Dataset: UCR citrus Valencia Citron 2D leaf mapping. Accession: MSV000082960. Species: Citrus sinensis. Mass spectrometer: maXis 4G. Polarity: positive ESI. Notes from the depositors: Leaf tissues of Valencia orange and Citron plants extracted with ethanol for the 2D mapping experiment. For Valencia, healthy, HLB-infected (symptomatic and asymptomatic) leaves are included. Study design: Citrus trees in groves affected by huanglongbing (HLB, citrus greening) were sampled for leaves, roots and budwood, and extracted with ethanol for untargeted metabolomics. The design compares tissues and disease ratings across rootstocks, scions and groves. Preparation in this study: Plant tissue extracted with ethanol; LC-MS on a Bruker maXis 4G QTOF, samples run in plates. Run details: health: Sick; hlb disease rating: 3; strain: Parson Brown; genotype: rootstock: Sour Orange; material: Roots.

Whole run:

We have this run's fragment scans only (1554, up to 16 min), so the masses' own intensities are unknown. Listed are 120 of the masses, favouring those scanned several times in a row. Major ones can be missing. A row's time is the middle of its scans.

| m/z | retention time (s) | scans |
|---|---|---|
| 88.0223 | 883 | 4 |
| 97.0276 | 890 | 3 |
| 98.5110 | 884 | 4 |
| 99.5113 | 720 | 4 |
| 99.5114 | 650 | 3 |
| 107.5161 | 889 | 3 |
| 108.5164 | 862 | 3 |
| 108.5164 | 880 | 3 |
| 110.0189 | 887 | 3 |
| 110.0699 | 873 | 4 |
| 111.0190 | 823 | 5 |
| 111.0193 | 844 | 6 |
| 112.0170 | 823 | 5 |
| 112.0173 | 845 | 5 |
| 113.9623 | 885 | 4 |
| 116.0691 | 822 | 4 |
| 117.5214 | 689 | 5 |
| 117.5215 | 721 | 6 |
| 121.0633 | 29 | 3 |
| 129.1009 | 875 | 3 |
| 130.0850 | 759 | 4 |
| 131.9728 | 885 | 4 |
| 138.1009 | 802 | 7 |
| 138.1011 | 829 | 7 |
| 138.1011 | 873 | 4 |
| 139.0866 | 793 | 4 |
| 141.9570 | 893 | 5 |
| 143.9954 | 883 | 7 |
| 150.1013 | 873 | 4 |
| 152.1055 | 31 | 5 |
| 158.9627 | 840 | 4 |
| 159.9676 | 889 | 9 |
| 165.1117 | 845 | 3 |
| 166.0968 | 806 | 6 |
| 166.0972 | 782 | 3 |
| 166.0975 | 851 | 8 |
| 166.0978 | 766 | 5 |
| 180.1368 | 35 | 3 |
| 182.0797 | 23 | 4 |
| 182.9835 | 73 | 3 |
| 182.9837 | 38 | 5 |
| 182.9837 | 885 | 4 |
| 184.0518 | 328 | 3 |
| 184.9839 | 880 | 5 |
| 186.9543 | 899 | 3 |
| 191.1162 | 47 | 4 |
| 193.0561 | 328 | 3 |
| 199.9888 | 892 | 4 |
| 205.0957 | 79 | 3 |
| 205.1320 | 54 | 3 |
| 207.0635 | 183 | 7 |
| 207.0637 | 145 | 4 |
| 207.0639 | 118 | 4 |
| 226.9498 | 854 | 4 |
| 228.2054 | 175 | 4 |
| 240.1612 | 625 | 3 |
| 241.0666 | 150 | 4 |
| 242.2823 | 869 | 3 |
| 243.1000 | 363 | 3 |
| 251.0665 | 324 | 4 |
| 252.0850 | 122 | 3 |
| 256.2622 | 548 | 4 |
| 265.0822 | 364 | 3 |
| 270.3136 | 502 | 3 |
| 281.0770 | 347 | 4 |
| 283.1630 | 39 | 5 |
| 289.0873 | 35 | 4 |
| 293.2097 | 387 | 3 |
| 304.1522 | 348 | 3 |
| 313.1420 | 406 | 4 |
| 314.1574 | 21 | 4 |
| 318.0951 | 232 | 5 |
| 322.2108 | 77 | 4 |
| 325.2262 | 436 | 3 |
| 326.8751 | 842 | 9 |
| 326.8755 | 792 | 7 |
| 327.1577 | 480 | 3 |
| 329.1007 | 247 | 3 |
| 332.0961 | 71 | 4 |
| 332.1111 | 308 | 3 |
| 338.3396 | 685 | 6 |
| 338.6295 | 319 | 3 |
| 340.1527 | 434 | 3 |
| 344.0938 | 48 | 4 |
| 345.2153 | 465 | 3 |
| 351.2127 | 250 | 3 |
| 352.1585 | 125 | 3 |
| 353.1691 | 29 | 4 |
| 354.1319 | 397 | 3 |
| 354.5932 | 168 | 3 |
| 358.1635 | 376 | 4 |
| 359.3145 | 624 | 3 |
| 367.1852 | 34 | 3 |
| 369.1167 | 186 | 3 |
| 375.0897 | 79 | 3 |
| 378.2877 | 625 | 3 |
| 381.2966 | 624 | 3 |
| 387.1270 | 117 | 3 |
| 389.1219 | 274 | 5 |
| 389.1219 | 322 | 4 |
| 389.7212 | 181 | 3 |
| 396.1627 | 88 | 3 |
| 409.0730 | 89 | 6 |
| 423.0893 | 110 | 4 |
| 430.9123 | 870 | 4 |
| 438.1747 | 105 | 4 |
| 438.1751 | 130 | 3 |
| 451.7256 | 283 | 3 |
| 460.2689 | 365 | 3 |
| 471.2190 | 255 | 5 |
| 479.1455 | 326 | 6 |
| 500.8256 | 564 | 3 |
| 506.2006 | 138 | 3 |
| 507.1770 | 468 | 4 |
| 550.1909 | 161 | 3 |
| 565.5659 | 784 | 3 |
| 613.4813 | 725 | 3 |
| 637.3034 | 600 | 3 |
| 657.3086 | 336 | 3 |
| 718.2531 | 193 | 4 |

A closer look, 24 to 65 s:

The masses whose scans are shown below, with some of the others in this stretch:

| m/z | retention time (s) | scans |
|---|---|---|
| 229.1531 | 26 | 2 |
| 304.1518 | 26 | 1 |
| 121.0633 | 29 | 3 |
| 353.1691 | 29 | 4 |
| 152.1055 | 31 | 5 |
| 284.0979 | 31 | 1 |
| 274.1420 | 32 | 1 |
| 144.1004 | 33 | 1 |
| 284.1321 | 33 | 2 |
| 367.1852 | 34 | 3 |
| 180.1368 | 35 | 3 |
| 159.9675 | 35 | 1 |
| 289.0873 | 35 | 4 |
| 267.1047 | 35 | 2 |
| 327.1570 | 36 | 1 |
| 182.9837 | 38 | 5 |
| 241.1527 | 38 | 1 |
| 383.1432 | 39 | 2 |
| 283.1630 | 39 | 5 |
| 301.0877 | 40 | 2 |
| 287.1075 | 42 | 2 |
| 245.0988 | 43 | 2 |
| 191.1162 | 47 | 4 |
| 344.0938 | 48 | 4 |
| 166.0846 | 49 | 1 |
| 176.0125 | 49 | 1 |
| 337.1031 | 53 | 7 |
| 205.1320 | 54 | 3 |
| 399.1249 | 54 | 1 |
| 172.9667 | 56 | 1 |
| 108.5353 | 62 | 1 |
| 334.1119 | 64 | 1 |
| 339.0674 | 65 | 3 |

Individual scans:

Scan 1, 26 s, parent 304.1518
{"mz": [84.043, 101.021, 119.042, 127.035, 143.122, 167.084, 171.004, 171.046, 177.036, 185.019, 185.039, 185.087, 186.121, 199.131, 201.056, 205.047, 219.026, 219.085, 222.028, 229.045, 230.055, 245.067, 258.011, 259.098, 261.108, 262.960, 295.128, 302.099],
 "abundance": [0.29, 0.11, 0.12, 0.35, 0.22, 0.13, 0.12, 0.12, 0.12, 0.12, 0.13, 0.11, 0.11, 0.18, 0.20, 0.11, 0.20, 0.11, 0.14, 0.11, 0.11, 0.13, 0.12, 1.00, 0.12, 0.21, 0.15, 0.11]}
Ion formula probably C17H22NO4+. A better scan would help confirm this.

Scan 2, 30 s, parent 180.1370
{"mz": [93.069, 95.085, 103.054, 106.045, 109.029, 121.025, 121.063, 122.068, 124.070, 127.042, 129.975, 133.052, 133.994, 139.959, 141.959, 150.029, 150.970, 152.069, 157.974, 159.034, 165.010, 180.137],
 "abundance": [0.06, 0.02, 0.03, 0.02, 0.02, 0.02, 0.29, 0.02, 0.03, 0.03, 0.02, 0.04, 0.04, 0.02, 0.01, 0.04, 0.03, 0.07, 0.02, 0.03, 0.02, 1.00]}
Ion formula probably C11H18NO+. Confidence 0.69.
Peaks: 93.069 C7H9+ (loss of C4H9NO) | 95.085 C7H11+ (loss of C4H7NO) | 103.054 C8H7+ | 121.063 C8H9O+ (loss of C3H9N) | 180.137 precursor

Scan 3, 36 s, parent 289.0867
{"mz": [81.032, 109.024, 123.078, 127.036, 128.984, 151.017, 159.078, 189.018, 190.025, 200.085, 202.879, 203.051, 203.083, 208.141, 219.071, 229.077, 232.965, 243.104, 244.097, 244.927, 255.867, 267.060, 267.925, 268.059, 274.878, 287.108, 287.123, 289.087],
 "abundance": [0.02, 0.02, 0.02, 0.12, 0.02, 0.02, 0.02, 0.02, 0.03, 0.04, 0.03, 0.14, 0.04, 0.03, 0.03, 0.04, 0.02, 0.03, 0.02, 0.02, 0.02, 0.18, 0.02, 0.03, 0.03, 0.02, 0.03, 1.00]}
The ion is C10H18NaO8+. A better scan would help confirm this.

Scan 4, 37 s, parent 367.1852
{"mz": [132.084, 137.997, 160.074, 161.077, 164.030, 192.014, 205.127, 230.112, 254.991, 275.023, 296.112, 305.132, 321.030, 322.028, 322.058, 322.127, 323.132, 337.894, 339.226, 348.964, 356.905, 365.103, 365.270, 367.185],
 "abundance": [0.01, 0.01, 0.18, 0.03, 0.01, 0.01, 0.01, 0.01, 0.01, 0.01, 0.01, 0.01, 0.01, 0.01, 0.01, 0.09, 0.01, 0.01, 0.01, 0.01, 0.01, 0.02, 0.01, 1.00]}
Ion formula probably C18H27N2O6+. A better scan would help confirm this. Confidence 0.80.
Candidates for C18H26N2O6 [M+H]+, with the chance of each: 10% CN(C)CCc1c[nH]c2ccc(OC3OC(CO)C(O)C(O)C3O)cc12 | 90% not listed
Peaks: 160.074 C10H10NO+ | 322.127 C16H20NO6+ (loss of C2H7N) | 367.185 precursor

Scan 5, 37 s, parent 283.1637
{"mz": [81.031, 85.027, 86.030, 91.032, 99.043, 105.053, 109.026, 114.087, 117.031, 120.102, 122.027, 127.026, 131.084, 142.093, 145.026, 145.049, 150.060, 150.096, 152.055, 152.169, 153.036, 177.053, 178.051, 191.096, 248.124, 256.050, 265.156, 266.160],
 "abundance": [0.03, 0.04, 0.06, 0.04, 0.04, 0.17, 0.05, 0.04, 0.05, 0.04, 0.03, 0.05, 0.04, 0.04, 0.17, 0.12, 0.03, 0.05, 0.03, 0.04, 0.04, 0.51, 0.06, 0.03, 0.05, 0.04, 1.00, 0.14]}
C14H23N2O4+; most likely C14H22N2O4 as [M+H]+. No structure assigned.

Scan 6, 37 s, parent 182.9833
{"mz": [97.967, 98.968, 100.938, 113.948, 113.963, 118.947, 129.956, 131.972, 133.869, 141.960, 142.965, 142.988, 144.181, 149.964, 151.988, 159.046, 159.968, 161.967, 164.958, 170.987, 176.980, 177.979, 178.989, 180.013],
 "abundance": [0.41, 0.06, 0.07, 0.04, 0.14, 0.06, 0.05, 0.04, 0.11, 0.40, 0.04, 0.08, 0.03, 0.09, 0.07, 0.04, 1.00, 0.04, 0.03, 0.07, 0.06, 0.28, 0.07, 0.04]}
Reads as inorganic or metal-containing ion. Confidence 0.80.

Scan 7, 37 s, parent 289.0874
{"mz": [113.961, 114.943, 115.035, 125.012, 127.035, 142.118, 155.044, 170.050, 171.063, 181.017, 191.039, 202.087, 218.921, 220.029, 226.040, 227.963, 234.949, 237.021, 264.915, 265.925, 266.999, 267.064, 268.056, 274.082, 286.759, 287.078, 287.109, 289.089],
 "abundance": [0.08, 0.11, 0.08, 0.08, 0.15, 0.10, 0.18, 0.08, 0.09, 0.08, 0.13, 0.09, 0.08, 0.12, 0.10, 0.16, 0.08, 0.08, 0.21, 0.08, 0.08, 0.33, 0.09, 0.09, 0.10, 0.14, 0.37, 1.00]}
The ion is C10H18NaO8+. A better scan would help confirm this. Some main peaks are unassigned, so the spectrum may be mixed.

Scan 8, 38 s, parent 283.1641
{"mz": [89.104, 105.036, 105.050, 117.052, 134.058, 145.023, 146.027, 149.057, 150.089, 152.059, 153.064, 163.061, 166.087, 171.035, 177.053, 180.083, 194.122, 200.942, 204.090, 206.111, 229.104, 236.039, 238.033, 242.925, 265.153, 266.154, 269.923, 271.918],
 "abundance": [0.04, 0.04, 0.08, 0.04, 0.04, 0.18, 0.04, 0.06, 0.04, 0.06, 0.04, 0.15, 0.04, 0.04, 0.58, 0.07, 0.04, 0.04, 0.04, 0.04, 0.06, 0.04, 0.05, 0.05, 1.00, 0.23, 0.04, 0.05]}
Formula candidates: C14H23N2O4+, score 0.80. The first would be C14H22N2O4 as [M+H]+. Assuming C14H23N2O4+: peaks explained: 265.153 C14H21N2O3+, 153.064 C7H9N2O2+, 145.023 C4H5N2O4+. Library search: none.

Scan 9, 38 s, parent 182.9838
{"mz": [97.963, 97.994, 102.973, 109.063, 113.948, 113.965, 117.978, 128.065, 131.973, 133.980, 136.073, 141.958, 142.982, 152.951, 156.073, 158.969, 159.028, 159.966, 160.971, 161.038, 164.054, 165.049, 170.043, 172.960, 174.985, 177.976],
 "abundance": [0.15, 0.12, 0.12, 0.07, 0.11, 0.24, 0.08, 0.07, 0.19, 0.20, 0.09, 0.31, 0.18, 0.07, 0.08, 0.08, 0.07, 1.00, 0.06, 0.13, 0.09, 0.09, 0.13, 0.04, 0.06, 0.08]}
Reads as inorganic or metal-containing ion. A better scan would help confirm this. Confidence 0.78.

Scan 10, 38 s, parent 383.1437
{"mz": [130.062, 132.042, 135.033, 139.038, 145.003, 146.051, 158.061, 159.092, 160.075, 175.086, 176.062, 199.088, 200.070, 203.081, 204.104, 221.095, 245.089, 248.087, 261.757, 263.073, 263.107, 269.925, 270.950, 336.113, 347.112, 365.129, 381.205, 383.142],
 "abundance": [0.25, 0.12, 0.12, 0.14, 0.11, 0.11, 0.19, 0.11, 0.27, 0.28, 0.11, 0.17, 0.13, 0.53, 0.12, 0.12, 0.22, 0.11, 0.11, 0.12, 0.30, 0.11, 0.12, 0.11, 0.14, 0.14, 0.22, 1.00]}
C17H23N2O8+; most likely C17H22N2O8 as [M+H]+. No structure assigned. A better scan would help confirm this. Confidence 0.87.
Peaks: 132.042 C8H6NO+ | 139.038 C7H7O3+ | 160.075 C10H10NO+ | 175.086 C10H11N2O+ | 200.070 C12H10NO2+ | 203.081 C11H11N2O2+ | 221.095 C16H13O+ | 245.089 C13H13N2O3+ | 263.073 C10H15O8+ | 365.129 C17H21N2O7+ (loss of H2O) | 383.142 precursor

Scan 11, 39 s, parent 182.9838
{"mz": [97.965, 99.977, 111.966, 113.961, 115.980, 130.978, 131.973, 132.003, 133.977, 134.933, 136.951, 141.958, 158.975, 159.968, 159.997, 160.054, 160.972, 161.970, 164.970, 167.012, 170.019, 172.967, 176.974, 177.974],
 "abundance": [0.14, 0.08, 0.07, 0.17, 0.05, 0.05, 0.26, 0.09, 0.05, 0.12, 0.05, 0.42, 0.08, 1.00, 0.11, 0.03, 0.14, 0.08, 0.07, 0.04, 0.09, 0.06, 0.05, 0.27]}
Reads as inorganic or metal-containing ion. Confidence 0.80.

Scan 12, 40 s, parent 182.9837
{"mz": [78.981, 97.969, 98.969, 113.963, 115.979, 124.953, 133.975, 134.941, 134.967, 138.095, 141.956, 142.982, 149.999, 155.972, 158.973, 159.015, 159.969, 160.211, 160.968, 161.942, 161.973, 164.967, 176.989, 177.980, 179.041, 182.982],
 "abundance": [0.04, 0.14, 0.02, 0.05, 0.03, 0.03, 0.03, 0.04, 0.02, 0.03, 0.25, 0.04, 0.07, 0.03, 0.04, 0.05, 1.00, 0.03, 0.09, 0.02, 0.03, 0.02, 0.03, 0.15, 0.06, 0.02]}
Reads as inorganic or metal-containing ion. Confidence 0.80.

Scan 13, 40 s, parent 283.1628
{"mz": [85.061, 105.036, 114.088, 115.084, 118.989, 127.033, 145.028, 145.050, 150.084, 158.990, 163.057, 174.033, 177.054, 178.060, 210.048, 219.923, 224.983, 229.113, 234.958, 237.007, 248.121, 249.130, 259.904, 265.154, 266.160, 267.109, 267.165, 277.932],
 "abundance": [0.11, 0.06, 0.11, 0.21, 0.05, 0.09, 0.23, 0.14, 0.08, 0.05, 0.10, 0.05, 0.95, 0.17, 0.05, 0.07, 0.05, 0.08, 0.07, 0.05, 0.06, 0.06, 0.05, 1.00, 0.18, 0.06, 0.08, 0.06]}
C14H23N2O4+; most likely C14H22N2O4 as [M+H]+. No structure assigned. Confidence 0.85.
Candidates for C14H22N2O4 [M+H]+, with the chance of each: 19% COc1cc(C(O)CC(=O)NCCCCN)ccc1O (in silico) | 3% COC1=CC(O)(CCC(=O)NCCCCN)C=CC1=O (in silico) | 78% not listed
Peaks: 115.084 C5H11N2O+ | 145.028 C9H5O2+ | 265.154 C14H21N2O3+ (loss of H2O)

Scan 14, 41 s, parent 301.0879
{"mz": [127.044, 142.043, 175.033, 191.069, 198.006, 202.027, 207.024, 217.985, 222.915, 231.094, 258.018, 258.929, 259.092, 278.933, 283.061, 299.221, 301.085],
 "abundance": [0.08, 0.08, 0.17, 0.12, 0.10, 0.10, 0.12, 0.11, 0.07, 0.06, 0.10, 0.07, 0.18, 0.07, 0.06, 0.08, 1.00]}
The ion is C11H18NaO8+. This ion alone may not settle the call.

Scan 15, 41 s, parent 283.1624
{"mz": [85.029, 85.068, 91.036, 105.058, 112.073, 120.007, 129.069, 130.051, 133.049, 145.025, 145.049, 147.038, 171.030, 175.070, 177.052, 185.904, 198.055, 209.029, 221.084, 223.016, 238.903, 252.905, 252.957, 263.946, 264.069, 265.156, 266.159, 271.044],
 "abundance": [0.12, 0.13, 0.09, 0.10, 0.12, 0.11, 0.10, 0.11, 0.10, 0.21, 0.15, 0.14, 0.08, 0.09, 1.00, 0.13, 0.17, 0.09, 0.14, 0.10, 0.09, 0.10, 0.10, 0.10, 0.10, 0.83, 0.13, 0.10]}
Ion formula probably C14H23N2O4+. A better scan would help confirm this.

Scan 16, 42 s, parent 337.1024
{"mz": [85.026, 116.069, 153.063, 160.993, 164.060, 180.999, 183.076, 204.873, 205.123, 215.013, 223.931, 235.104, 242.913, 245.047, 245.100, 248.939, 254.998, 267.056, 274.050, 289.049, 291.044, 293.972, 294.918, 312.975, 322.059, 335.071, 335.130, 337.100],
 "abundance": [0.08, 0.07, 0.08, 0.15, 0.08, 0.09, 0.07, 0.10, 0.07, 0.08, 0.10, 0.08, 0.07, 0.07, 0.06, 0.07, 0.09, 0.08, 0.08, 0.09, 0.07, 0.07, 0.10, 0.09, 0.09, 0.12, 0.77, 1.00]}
Ion formula probably C16H21N2O2S2+. A better scan would help confirm this.

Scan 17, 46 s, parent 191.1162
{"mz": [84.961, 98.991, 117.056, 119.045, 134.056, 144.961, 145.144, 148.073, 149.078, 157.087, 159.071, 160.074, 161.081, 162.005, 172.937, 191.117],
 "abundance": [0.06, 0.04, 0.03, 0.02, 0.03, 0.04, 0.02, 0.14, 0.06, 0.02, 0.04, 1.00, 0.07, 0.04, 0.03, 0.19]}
C11H15N2O+; most likely C11H14N2O as [M+H]+. No structure assigned. Confidence 0.90. Likely class: Indoles and derivatives. A better scan would help confirm this.
Candidates for C11H14N2O [M+H]+, with the chance of each: 20% N-Methylserotonin, CNCCc1c[nH]c2ccc(O)cc12 | 6% Norpsilocin, CNCCc1c[nH]c2cccc(O)c12 | 4% alline, CN1CCC2(O)c3ccccc3NC12 | 70% not listed
Peaks: 160.074 C10H10NO+ (loss of CH5N) | 191.117 precursor

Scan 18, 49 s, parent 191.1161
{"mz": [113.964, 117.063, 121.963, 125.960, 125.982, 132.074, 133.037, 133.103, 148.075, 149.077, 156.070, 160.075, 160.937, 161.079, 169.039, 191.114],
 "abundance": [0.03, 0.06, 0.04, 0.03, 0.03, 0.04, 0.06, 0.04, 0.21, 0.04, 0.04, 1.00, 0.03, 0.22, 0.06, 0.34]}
C11H15N2O+; most likely C11H14N2O as [M+H]+. No structure assigned. A better scan would help confirm this. Confidence 0.84.
Candidates for C11H14N2O [M+H]+, with the chance of each: 20% N-Methylserotonin, CNCCc1c[nH]c2ccc(O)cc12 | 6% Norpsilocin, CNCCc1c[nH]c2cccc(O)c12 | 4% alline, CN1CCC2(O)c3ccccc3NC12 | 70% not listed
Peaks: 148.075 C9H10NO+ (loss of C2H5N) | 160.075 C10H10NO+ (loss of CH5N) | 191.114 precursor

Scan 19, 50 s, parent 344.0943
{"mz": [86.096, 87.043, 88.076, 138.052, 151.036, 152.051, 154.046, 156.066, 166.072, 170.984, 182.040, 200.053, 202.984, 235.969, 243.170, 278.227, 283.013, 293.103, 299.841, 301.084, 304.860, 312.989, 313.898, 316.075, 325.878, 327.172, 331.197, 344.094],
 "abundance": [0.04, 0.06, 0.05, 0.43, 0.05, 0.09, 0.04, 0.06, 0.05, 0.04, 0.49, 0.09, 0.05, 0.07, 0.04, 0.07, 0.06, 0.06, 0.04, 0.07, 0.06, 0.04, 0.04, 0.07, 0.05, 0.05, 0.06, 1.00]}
Precursor loses HNCO to 301.084, C6H10O5 to 182.040. Fragments with one fitting formula: 88.076 C4H10NO+, 87.043 C4H7O2+, 86.096 C5H12N+. No confident formula. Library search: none.

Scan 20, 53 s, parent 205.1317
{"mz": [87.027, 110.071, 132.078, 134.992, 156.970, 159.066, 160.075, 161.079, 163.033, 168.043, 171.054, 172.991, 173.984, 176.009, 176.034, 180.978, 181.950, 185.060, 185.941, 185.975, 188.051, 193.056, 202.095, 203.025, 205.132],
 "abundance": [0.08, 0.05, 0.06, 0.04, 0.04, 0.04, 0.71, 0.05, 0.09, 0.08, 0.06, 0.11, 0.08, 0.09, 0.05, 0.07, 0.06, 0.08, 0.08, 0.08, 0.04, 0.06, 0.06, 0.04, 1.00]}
The ion is C12H17N2O+. A better scan would help confirm this.

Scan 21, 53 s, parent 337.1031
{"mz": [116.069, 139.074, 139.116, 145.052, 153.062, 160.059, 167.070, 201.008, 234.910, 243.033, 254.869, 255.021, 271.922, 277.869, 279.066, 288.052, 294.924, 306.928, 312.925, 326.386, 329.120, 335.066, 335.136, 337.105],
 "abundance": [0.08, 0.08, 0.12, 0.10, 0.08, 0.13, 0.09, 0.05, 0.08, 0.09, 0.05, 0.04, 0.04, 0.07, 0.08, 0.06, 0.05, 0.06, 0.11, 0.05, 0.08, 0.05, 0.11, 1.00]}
Ion formula probably C18H18NaO5+. This ion alone may not settle the call.

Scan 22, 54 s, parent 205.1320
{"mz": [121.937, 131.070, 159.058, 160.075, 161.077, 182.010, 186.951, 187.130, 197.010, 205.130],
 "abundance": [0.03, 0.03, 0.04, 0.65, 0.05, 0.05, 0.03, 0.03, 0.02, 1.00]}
C12H17N2O+; most likely C12H16N2O as [M+H]+. No structure assigned. Confidence 0.89. Likely class: Indoles and derivatives. A better scan would help confirm this.
Candidates for C12H16N2O [M+H]+, with the chance of each: 26% Bufotenine, CN(C)CCc1c[nH]c2ccc(O)cc12 | 8% Psilocin, CN(C)CCc1c[nH]c2cccc(O)c12 | 66% not listed
Peaks: 160.075 C10H10NO+ (loss of C2H7N) | 205.130 precursor

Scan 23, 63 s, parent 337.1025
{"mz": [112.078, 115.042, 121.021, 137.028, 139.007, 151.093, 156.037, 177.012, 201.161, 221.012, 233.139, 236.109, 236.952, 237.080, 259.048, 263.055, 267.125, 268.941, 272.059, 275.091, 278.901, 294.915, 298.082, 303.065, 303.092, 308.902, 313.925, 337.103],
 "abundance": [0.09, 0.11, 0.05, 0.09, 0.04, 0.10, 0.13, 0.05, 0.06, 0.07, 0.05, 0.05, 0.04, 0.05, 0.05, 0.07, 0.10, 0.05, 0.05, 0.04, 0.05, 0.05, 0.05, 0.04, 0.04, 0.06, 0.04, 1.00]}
Ion formula probably C18H18NaO5+. This ion alone may not settle the call.

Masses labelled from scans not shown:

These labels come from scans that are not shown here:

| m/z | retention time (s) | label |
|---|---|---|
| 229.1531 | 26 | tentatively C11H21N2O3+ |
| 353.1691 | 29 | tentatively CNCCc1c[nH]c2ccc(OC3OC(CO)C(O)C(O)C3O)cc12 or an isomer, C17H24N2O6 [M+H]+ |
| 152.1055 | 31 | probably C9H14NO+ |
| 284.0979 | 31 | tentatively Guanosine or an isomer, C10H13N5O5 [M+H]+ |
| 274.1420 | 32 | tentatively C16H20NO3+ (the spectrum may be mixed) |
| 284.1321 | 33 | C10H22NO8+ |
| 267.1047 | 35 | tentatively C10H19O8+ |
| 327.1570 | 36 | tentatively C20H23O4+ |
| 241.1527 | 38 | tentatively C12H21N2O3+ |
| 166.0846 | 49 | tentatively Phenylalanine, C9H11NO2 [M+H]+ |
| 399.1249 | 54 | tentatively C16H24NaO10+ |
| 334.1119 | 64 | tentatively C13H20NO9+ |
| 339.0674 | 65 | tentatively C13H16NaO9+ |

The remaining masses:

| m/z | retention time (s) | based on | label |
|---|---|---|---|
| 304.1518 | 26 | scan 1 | tentatively C17H22NO4+ |
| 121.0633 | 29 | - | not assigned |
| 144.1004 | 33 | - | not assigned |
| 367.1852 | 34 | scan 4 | tentatively C18H27N2O6+ |
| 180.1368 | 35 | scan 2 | tentatively C11H18NO+ |
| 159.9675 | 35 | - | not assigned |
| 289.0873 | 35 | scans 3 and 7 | probably C10H18NaO8+ |
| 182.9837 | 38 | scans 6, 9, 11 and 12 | probably an inorganic or metal-containing ion |
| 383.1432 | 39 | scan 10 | probably C17H22N2O8 [M+H]+ |
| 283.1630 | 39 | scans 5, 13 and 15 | probably C14H22N2O4 [M+H]+ |
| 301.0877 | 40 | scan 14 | probably C11H18NaO8+ |
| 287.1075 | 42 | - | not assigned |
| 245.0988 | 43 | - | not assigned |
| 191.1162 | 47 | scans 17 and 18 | probably C11H14N2O [M+H]+ |
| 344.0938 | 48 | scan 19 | not assigned |
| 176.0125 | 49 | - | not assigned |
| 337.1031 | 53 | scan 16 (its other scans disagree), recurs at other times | tentatively C16H21N2O2S2+ (perhaps background, or a peak's tail) |
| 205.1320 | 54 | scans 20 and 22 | probably C12H16N2O [M+H]+ |
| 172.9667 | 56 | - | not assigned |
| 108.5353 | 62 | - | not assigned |